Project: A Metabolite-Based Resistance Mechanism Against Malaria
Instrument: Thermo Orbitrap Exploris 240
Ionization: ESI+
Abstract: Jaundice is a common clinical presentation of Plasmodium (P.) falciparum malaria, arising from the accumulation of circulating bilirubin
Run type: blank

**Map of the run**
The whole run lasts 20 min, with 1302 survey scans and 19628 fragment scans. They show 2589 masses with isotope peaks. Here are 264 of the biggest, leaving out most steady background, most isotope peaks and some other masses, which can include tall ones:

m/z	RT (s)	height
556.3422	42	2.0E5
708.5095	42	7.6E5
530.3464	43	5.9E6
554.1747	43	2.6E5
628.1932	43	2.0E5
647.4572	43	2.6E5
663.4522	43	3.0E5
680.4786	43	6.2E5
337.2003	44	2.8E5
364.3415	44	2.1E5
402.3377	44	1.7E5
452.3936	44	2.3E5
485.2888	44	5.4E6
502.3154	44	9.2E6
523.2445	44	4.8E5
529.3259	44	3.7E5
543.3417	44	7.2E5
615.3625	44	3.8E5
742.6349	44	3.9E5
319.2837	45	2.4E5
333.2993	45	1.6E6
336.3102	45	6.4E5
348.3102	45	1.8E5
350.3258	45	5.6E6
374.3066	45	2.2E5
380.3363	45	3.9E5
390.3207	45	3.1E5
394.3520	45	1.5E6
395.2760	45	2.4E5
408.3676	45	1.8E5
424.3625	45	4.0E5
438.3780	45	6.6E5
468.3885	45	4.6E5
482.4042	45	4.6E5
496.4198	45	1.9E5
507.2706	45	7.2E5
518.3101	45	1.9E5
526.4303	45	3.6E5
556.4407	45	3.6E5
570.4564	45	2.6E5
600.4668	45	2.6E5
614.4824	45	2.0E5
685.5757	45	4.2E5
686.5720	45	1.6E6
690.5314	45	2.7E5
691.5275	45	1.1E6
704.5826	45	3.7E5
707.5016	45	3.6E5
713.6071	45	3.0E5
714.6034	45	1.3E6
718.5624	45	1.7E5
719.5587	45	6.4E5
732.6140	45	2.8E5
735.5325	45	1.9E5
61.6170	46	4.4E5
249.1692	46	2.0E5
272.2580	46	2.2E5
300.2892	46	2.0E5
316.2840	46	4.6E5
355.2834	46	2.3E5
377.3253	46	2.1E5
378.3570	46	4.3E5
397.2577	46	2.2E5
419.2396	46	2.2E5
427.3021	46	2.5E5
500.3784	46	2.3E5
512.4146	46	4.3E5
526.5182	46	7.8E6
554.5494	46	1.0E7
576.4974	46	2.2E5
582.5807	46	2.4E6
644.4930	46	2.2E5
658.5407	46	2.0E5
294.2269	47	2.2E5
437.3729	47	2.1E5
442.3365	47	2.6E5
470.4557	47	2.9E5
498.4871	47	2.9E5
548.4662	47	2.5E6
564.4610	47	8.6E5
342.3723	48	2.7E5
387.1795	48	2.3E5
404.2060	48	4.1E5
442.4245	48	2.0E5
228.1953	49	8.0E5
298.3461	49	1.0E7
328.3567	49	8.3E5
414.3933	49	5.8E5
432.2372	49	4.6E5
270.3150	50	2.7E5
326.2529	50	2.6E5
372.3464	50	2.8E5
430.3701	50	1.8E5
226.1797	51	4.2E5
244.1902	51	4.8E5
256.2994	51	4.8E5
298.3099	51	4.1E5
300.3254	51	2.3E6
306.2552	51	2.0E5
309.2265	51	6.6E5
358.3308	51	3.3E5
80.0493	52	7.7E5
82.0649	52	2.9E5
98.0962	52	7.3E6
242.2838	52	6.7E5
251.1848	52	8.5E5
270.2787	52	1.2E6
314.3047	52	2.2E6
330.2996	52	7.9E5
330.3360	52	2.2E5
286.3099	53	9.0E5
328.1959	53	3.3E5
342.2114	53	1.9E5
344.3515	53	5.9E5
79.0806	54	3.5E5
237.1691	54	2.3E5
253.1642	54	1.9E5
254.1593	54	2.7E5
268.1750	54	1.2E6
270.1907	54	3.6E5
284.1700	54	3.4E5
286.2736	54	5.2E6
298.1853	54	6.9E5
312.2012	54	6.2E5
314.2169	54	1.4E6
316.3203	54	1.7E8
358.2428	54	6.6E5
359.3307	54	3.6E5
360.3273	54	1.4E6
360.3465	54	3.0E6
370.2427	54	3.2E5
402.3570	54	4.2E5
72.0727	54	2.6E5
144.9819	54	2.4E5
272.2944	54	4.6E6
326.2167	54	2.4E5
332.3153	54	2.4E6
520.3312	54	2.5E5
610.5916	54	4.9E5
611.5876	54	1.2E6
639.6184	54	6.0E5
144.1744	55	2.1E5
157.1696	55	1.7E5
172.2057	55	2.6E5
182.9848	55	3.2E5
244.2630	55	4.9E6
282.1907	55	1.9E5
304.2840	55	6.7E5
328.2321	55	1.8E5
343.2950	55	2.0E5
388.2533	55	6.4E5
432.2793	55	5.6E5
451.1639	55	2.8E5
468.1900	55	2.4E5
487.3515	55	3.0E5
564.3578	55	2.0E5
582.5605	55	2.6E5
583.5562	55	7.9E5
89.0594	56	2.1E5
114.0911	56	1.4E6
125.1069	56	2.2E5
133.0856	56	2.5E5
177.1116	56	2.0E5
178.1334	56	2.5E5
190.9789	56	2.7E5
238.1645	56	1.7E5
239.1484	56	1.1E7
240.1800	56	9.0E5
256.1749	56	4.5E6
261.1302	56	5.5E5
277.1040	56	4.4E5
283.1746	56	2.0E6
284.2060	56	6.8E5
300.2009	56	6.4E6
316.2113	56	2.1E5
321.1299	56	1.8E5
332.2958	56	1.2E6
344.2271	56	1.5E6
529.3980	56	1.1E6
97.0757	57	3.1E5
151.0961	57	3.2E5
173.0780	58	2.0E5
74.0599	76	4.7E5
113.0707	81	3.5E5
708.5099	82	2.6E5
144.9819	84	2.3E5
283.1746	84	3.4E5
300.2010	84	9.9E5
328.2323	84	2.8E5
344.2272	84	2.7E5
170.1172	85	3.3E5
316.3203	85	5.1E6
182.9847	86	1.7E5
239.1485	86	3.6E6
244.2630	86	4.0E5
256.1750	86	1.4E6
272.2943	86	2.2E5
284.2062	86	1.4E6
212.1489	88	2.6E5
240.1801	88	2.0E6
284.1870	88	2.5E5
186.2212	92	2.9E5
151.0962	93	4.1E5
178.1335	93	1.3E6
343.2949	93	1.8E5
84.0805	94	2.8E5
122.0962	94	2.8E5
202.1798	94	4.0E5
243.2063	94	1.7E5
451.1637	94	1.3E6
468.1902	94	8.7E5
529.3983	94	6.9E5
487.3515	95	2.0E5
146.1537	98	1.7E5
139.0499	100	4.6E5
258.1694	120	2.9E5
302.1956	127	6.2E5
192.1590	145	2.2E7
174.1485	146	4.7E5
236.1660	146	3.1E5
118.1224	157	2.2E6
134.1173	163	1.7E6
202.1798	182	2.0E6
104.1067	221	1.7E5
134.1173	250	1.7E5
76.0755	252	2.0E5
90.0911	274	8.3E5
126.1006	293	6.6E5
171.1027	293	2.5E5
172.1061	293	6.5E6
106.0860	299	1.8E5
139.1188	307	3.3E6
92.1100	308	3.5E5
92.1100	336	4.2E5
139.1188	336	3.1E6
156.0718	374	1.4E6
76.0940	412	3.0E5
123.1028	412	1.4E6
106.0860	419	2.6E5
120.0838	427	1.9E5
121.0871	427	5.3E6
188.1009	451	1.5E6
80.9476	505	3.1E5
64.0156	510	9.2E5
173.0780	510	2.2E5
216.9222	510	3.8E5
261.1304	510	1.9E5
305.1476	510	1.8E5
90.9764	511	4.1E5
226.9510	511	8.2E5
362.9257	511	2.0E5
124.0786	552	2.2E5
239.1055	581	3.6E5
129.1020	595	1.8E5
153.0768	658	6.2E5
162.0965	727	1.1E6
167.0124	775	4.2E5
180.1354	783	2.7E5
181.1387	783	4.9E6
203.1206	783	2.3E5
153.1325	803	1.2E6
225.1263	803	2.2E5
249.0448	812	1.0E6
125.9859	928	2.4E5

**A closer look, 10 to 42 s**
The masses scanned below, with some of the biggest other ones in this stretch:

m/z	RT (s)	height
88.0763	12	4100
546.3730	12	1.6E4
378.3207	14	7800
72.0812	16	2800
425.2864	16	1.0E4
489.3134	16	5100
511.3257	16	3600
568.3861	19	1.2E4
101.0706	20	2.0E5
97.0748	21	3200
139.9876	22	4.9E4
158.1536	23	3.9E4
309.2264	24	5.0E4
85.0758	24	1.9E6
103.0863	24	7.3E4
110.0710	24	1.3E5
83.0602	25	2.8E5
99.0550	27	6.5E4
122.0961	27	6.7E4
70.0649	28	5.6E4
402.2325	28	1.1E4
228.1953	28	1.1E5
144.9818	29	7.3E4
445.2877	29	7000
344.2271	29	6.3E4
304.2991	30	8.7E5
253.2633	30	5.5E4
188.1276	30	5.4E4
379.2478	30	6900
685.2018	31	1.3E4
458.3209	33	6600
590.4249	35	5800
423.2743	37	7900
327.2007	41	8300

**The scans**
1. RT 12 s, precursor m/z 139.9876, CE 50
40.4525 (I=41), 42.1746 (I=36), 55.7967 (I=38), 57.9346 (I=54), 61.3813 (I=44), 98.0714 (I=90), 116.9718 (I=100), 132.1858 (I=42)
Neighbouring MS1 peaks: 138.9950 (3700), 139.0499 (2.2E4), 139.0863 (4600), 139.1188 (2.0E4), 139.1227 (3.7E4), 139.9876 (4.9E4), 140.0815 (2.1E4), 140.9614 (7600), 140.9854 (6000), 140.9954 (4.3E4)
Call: Likely inorganic or metal-containing ion. A better scan would help confirm this.

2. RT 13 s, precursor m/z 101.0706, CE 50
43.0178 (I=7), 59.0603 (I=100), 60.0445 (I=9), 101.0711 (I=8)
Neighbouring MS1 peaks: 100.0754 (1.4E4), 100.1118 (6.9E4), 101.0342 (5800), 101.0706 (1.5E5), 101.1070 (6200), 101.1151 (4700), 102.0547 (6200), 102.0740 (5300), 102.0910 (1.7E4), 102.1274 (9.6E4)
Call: Ion C4H9N2O+, likely [M+H]+ of C4H8N2O; structure open.
Annotated peaks: 43.0178: C2H3O+ (loss of C2H6N2) | 59.0603: C2H7N2+ (loss of C2H2O) | 60.0445: C2H6NO+ (loss of C2H3N) | 101.0711: C4H9N2O+ (precursor)

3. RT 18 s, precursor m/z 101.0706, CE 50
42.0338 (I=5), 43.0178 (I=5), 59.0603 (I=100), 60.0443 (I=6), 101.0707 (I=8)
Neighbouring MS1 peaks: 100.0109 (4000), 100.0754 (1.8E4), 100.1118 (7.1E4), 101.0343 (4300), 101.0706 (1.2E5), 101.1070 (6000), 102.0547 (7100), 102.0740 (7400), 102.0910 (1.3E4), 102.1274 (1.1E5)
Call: Ion C4H9N2O+, likely [M+H]+ of C4H8N2O; structure open.
Annotated peaks: 42.0338: C2H4N+ (loss of C2H5NO) | 43.0178: C2H3O+ (loss of C2H6N2) | 59.0603: C2H7N2+ (loss of C2H2O) | 60.0443: C2H6NO+ (loss of C2H3N) | 101.0707: C4H9N2O+ (precursor)

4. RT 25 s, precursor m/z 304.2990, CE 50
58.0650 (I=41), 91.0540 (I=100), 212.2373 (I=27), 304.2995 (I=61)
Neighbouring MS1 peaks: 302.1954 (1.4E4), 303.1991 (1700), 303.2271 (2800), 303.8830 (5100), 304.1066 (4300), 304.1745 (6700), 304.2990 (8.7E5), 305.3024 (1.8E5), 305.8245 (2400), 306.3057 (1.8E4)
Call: [M]+ of C21H38N: Benzododecinium, CCCCCCCCCCCC[N+](C)(C)Cc1ccccc1, or an isomer much like it. Class: Benzene and substituted derivatives.
Annotated peaks: 58.0650: C3H8N+ | 91.0540: C7H7+ | 212.2373: C14H30N+ (loss of C7H8) | 304.2995: C21H38N+ (precursor)

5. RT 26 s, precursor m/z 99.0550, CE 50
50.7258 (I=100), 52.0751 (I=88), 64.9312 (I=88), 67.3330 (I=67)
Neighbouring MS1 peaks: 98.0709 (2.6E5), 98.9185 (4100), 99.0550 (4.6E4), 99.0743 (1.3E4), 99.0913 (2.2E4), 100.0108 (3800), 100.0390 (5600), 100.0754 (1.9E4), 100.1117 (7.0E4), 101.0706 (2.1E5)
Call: Best ion formula, uncertain: C4H7N2O+. This ion alone may not settle the call. Much of the strong signal is not assigned to this ion.

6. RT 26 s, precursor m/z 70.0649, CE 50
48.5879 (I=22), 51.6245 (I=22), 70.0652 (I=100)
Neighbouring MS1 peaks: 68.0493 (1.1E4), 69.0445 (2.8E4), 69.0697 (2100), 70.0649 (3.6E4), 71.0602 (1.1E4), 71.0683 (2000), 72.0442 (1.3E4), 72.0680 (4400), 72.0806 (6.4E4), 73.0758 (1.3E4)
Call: Best ion formula, uncertain: C4H8N+. Possibly formed in the source.

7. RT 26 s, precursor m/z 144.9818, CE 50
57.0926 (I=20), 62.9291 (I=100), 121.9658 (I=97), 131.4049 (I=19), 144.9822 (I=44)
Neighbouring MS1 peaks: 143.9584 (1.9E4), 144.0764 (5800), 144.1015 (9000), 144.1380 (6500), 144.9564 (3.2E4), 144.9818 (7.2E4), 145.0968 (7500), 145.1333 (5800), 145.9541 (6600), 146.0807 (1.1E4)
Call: Likely inorganic or metal-containing ion.

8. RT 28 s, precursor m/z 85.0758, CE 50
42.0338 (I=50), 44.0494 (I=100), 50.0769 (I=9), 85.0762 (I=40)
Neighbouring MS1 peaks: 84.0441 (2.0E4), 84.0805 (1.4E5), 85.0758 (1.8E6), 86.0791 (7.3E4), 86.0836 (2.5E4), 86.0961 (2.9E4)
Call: Composition C4H9N2+; not identified further.
Annotated peaks: 42.0338: C2H4N+ (loss of C2H5N) | 44.0494: C2H6N+ (loss of C2H3N) | 85.0762: C4H9N2+ (precursor)

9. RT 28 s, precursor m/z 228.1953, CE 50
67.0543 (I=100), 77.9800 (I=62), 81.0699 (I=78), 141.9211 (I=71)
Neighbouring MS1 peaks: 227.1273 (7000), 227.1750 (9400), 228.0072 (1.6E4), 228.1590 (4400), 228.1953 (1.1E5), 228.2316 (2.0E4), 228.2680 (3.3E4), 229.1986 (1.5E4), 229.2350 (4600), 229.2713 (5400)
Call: Composition C13H26NO2+; not identified further.
Annotated peaks: 67.0543: C5H7+ | 81.0699: C6H9+

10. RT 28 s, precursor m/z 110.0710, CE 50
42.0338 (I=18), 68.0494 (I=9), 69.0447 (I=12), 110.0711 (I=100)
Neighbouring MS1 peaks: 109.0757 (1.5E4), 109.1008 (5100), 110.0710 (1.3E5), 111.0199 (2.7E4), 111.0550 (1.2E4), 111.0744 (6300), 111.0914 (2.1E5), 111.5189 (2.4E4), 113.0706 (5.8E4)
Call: Composition C5H8N3+; not identified further.
Annotated peaks: 42.0338: C2H4N+ (loss of C3H4N2) | 68.0494: C4H6N+ (loss of CH2N2) | 69.0447: C3H5N2+ (loss of C2H3N) | 110.0711: C5H8N3+ (precursor)

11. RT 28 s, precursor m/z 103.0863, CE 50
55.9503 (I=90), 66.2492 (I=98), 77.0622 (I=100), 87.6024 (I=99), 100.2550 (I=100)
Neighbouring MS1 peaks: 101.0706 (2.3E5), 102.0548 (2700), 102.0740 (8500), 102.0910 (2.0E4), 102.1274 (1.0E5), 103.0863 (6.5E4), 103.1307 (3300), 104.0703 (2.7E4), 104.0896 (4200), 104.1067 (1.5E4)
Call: Composition C4H11N2O+; not identified further. A better scan would help confirm this. Much of the strong signal is not assigned to this ion.

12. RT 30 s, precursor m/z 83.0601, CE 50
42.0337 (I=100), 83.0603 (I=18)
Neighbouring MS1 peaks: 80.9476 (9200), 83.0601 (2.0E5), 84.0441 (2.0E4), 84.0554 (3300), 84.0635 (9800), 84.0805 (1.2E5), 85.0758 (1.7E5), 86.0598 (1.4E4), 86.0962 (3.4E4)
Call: Composition C4H7N2+; not identified further. A better scan would help confirm this.
Annotated peaks: 42.0337: C2H4N+ (loss of C2H3N) | 83.0603: C4H7N2+ (precursor)

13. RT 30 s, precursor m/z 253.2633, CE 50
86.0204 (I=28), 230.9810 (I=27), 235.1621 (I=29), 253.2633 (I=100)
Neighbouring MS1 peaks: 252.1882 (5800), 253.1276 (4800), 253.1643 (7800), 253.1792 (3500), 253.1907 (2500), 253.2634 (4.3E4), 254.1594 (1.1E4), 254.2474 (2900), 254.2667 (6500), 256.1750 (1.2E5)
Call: Best ion formula, uncertain: C16H33N2+. A better scan would help confirm this.

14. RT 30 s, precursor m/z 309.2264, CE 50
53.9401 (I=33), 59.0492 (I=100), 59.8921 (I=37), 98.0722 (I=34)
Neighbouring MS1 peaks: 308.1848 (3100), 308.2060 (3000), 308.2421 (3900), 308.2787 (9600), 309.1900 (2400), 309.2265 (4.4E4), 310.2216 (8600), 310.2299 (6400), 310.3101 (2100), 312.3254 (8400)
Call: Composition C15H33O6+; not identified further. A better scan would help confirm this.
Ranked candidates for C15H32O6 [M+H]+: PPG (5), CC(O)COC(C)COC(C)COC(C)COC(C)CO, p=0.34 | none of these, p=0.66
Annotated peaks: 59.0492: C3H7O+

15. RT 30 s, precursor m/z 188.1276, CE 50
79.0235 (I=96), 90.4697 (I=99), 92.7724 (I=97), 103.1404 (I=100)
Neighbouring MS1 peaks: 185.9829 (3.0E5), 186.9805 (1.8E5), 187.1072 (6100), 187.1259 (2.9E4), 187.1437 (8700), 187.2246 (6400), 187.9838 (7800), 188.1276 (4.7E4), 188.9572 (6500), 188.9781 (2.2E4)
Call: Composition C9H18NO3+; not identified further. A better scan would help confirm this. Much of the strong signal is not assigned to this ion.

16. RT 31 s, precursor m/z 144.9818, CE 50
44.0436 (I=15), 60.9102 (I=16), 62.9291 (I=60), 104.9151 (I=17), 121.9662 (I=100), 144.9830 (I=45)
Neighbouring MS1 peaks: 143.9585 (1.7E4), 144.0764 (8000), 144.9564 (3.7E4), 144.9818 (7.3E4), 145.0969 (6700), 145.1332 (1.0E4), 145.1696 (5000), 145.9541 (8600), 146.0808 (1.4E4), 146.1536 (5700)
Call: Likely inorganic or metal-containing ion.

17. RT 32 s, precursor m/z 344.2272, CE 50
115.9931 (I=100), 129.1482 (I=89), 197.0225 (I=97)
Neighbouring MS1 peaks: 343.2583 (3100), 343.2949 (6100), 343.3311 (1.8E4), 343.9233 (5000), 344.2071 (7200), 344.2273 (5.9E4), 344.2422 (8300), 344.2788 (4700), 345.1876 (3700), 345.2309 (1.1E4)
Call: Best ion formula, uncertain: C14H34NO8+. A better scan would help confirm this. Much of the strong signal is not assigned to this ion.

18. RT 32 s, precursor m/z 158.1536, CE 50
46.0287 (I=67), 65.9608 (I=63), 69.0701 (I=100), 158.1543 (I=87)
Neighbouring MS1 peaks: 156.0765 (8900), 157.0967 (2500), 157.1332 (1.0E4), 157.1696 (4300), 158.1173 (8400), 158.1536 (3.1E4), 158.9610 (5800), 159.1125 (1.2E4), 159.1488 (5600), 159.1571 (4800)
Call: Ion C9H20NO+, likely [M+H]+ of C9H19NO; structure open.
Ranked candidates for C9H19NO [M+H]+: 1-Hydroxy-2,2,6,6-tetramethylpiperidine, CC1(C)CCCC(C)(C)N1O, p=0.30 | 3-amino-7-methyloct-6-en-1-ol, CC(C)=CCCC(N)CCO, p=0.05 | none of these, p=0.65
Annotated peaks: 46.0287: CH4NO+ | 69.0701: C5H9+ (loss of C4H11NO) | 158.1543: C9H20NO+ (precursor)

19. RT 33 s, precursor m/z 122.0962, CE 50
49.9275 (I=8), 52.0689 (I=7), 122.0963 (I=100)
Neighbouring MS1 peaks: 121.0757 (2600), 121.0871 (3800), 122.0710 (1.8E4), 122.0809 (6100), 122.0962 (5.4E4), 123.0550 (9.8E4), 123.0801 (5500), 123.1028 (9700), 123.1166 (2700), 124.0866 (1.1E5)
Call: Composition C8H12N+; not identified further. A better scan would help confirm this.

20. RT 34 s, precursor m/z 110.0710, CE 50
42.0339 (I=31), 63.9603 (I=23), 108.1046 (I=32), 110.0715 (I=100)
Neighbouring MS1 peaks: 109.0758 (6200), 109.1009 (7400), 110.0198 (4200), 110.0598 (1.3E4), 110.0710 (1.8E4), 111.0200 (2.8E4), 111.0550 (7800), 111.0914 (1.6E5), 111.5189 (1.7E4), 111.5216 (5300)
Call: Composition C5H8N3+; not identified further. A better scan would help confirm this.

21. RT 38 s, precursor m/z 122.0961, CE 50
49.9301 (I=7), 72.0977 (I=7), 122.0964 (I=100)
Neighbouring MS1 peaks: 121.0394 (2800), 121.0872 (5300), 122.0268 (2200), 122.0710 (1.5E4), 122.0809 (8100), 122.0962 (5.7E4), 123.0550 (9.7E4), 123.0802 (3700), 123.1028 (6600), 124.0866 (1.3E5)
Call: Composition C8H12N+; not identified further. A better scan would help confirm this.

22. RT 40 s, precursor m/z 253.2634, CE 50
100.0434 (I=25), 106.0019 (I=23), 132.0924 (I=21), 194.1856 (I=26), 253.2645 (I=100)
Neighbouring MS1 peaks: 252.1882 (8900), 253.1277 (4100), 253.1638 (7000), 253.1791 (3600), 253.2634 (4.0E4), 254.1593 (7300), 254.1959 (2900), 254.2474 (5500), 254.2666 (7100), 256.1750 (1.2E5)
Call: Best ion formula, uncertain: C16H33N2+. A better scan would help confirm this.

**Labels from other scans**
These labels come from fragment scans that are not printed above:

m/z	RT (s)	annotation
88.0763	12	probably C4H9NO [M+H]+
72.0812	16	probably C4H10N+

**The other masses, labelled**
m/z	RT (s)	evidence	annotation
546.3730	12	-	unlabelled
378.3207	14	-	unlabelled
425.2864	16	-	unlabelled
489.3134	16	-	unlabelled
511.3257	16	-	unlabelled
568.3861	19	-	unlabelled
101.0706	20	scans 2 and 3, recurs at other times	probably C4H8N2O [M+H]+ (perhaps background, or a peak's tail)
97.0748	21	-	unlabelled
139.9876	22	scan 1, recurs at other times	probably an inorganic or metal-containing ion (perhaps background, or a peak's tail)
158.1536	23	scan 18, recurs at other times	probably C9H19NO [M+H]+ (perhaps background, or a peak's tail)
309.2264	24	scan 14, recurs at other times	probably C15H33O6+ (perhaps background, or a peak's tail)
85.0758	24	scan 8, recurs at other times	C4H9N2+ (perhaps background, or a peak's tail)
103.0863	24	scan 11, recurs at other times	probably C4H11N2O+ (the spectrum may be mixed) (perhaps background, or a peak's tail)
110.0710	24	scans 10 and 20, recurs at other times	C5H8N3+ (perhaps background, or a peak's tail)
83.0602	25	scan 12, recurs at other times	probably C4H7N2+ (perhaps background, or a peak's tail)
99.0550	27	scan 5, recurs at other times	tentatively C4H7N2O+ (the spectrum may be mixed) (perhaps background, or a peak's tail)
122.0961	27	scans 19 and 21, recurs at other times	probably C8H12N+ (perhaps background, or a peak's tail)
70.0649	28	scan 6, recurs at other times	tentatively C4H8N+ (perhaps background, or a peak's tail)
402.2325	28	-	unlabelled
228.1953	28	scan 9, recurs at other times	C13H26NO2+ (perhaps background, or a peak's tail)
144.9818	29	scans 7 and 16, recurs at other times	probably an inorganic or metal-containing ion (perhaps background, or a peak's tail)
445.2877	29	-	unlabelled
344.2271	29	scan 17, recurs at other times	tentatively C14H34NO8+ (the spectrum may be mixed) (perhaps background, or a peak's tail)
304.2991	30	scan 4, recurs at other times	Benzododecinium or an isomer, C21H38N [M]+, usually a lab contaminant (perhaps background, or a peak's tail)
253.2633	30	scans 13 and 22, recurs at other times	tentatively C16H33N2+ (perhaps background, or a peak's tail)
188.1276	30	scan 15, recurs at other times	probably C9H18NO3+ (the spectrum may be mixed) (perhaps background, or a peak's tail)
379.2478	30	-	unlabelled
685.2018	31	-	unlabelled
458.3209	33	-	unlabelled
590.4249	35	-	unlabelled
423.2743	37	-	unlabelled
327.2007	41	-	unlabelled